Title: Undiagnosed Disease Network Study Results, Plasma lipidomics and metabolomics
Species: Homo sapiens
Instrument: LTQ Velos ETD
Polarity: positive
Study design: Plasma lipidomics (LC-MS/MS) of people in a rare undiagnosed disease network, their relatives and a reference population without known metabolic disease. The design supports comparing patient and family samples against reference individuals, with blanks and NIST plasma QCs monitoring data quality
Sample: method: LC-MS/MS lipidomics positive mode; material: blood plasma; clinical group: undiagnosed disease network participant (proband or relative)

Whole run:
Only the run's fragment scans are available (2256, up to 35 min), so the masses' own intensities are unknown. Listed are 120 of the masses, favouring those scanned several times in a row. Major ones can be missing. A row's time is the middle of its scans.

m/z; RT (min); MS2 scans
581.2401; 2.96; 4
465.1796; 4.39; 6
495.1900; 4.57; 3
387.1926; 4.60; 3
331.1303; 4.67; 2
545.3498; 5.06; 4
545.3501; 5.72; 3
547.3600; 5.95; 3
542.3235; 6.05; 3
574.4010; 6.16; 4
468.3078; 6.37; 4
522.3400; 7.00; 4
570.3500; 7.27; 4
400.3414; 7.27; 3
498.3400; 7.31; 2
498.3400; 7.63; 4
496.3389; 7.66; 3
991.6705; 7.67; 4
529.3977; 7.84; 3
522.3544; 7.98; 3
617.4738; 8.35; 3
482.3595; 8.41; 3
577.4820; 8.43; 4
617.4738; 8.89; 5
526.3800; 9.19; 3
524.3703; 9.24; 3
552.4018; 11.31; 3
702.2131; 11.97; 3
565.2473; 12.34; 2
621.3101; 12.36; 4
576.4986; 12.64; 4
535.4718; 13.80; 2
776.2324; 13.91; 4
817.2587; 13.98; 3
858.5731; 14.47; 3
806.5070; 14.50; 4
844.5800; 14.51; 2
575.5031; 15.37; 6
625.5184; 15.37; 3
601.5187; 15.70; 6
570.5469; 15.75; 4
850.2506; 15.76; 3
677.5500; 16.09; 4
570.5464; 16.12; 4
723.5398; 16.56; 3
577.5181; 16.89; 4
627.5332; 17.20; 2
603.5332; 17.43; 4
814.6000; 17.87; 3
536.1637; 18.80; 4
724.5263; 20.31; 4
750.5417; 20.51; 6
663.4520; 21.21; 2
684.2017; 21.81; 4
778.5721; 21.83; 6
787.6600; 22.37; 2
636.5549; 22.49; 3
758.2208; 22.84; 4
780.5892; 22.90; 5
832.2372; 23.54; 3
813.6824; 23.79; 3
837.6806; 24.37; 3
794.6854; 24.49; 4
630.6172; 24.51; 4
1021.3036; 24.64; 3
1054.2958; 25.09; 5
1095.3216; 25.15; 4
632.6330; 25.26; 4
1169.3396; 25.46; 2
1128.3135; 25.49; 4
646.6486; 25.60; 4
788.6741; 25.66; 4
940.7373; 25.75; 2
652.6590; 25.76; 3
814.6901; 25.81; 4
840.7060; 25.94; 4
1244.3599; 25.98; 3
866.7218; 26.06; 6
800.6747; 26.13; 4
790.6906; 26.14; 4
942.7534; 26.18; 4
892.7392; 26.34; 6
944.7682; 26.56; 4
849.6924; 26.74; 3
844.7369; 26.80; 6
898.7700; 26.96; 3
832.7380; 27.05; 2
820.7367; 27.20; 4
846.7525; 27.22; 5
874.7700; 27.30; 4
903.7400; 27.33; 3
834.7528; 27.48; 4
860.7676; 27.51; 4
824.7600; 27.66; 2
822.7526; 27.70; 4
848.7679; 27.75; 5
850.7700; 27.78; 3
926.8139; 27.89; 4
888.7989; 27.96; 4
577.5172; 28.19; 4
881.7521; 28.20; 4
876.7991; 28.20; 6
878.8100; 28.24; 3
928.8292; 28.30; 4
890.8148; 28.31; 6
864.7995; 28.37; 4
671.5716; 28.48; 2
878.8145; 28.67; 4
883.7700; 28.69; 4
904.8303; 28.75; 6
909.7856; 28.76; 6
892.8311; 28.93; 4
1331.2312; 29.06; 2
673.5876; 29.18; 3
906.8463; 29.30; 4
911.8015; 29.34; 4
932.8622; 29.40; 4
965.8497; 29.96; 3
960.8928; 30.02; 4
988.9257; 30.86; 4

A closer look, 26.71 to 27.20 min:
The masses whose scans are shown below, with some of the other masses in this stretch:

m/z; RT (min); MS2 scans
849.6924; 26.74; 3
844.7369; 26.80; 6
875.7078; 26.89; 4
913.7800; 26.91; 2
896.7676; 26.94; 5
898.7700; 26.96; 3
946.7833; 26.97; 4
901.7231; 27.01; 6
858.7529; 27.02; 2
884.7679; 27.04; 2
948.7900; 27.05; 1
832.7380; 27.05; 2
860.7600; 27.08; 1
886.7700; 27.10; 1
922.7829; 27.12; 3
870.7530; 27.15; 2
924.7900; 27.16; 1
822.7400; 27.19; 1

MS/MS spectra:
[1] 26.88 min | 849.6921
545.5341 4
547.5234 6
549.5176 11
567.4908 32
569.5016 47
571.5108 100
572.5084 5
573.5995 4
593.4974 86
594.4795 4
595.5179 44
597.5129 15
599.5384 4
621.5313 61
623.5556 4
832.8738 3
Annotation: Ion formula probably C53H94NaO6+. This scan alone may not settle the call.

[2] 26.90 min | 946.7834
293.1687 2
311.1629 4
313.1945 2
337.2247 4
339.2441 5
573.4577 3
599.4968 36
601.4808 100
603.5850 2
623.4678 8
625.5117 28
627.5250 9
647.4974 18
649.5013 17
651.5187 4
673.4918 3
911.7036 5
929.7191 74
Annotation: C61H104NO6+; most likely C61H100O6 as [M+NH4]+. No structure assigned.

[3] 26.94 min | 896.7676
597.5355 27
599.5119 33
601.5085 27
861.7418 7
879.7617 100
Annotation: Ion formula probably C57H102NO6+.

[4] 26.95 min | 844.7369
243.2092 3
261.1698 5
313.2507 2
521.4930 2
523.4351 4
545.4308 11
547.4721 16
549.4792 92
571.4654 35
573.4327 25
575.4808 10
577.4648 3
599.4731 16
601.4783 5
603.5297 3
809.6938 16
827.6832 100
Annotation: Composition C53H98NO6+; not identified further. Some main peaks are unassigned, so the spectrum may be mixed.

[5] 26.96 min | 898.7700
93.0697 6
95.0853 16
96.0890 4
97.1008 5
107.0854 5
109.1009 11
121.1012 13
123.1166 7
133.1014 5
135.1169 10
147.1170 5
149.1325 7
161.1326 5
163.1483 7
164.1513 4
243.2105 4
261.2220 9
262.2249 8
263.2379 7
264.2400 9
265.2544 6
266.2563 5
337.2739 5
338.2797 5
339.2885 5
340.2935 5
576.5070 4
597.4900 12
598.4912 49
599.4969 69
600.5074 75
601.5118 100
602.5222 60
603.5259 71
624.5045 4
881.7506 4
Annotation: Small ions: 163.1483 C12H19+, 161.1326 C12H17+, 149.1325 C11H17+, 135.1169 C10H15+, 123.1166 C9H15+, 121.1012 C9H13+, 109.1009 C8H13+, 107.0854 C8H11+, 97.1008 C7H13+, 95.0853 C7H11+, 93.0697 C7H9+.

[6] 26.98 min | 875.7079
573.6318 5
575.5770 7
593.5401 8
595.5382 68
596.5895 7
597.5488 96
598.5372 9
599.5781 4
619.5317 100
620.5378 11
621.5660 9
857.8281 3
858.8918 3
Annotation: Composition C55H96NaO6+; not identified further. This scan alone may not settle the call.

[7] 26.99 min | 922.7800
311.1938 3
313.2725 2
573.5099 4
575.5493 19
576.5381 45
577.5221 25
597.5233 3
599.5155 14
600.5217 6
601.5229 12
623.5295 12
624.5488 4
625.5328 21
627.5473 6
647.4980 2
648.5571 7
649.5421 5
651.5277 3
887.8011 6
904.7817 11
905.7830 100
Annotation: Ion formula probably C59H104NO6+. Class: Glycerolipids. This scan alone may not settle the call.
Peak assignments: 573.5099: C34H69O6+; 577.5221: C40H67NO+•; 601.5229: C42H67NO+•; 648.5571: C40H74NO5+; 905.7830: C59H103NO5+•

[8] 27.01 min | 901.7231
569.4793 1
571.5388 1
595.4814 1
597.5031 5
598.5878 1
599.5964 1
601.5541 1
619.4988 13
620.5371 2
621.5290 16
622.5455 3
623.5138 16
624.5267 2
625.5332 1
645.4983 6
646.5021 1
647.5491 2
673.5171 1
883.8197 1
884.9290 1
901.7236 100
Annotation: Composition C57H98NaO6+; not identified further. This scan alone may not settle the call.

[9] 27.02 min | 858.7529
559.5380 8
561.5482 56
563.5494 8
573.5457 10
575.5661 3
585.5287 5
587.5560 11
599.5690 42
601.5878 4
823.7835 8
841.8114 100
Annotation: Composition C54H100NO6+; not identified further. This scan alone may not settle the call.

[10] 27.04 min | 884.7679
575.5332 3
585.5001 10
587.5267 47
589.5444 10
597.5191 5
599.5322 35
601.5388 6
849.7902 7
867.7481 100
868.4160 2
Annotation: Ion formula probably C56H102NO6+.

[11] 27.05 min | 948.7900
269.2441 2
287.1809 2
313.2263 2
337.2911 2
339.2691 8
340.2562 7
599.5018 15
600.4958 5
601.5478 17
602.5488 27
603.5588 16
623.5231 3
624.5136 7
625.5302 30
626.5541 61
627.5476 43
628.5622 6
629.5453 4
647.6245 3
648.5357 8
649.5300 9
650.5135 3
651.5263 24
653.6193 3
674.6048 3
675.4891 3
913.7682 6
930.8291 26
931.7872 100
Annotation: Composition C61H104NO6+; not identified further. The selected precursor is its M+2 isotope peak.

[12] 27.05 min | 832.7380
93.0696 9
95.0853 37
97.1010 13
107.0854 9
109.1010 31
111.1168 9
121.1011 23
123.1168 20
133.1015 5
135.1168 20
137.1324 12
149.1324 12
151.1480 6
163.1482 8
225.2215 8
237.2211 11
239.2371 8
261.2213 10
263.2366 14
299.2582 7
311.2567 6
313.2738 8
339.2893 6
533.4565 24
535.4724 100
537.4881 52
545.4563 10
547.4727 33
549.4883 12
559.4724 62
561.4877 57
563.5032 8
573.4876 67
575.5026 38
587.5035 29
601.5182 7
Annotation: triacylglycerol; TG 49:3; C52H94O6; [M+NH4]+.
Peak assignments: 93.0696: C7H9+; 95.0853: C7H11+; 97.1010: C7H13+; 107.0854: C8H11+; 109.1010: C8H13+; 111.1168: C8H15+; 121.1011: C9H13+; 123.1168: C9H15+; 133.1015: C10H13+; 135.1168: C10H15+; 137.1324: C10H17+; 149.1324: C11H17+; 151.1480: C11H19+; 163.1482: C12H19+; 225.2215: C15H29O+; 237.2211: C16H29O+; 239.2371: C16H31O+; 261.2213: C18H29O+; 263.2366: C18H31O+; 299.2582: C18H35O3+; 311.2567: C19H35O3+; 313.2738: C19H37O3+; 339.2893: C21H39O3+; 533.4565: C34H61O4+; 535.4724: C34H63O4+; 537.4881: C34H65O4+; 545.4563: C35H61O4+; 547.4727: C35H63O4+; 549.4883: C35H65O4+; 559.4724: C36H63O4+; 561.4877: C36H65O4+; 563.5032: C36H67O4+; 573.4876: C37H65O4+; 575.5026: C37H67O4+; 587.5035: C38H67O4+; 601.5182: C39H69O4+

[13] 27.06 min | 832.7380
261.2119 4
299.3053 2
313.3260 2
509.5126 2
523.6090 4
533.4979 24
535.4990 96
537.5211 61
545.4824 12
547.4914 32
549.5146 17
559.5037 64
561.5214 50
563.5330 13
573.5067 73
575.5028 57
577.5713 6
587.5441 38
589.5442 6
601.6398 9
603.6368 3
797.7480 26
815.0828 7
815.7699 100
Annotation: Ion formula probably C52H98NO6+.

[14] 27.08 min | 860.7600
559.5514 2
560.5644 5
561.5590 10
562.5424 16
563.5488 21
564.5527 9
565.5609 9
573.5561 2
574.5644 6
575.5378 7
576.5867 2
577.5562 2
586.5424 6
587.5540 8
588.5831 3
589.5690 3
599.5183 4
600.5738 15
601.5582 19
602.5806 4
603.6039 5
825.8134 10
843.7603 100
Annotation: Ion formula probably C54H100NO6+. The selected precursor is its M+2 isotope peak.

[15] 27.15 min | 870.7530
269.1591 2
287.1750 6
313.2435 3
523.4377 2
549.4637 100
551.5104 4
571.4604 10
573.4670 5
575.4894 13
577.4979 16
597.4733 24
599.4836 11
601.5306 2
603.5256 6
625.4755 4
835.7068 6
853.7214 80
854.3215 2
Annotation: Composition C55H100NO6+; not identified further. Some main peaks are unassigned, so the spectrum may be mixed.

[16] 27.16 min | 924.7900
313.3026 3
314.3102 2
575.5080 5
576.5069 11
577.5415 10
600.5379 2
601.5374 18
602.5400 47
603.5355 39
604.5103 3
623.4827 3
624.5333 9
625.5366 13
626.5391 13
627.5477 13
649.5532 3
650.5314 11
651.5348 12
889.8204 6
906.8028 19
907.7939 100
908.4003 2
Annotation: Composition C59H104NO6+; not identified further. The selected precursor is its M+2 isotope peak.

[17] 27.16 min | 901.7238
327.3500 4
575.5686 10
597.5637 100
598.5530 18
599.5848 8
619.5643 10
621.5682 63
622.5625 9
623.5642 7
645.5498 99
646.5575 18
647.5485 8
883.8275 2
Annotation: Composition C57H98NaO6+; not identified further. This scan alone may not settle the call.

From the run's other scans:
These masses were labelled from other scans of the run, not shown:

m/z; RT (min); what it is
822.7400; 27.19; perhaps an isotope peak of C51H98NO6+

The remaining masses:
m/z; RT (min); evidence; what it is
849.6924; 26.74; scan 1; tentatively C53H94NaO6+
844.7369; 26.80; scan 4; probably C53H98NO6+ (the spectrum may be mixed)
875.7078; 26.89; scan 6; probably C55H96NaO6+
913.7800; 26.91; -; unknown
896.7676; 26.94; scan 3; tentatively C57H102NO6+
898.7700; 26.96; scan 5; unknown
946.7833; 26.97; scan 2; probably C61H100O6 [M+NH4]+
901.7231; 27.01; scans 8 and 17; probably C57H98NaO6+
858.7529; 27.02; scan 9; probably C54H100NO6+
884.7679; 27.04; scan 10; tentatively C56H102NO6+
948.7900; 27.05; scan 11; perhaps an isotope peak of C61H104NO6+
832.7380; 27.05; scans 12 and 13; TG 49:3, C52H94O6 [M+NH4]+
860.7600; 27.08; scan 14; perhaps an isotope peak of C54H100NO6+
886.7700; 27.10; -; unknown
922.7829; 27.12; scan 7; tentatively C59H104NO6+
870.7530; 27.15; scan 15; probably C55H100NO6+ (the spectrum may be mixed)
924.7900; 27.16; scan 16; perhaps an isotope peak of C59H104NO6+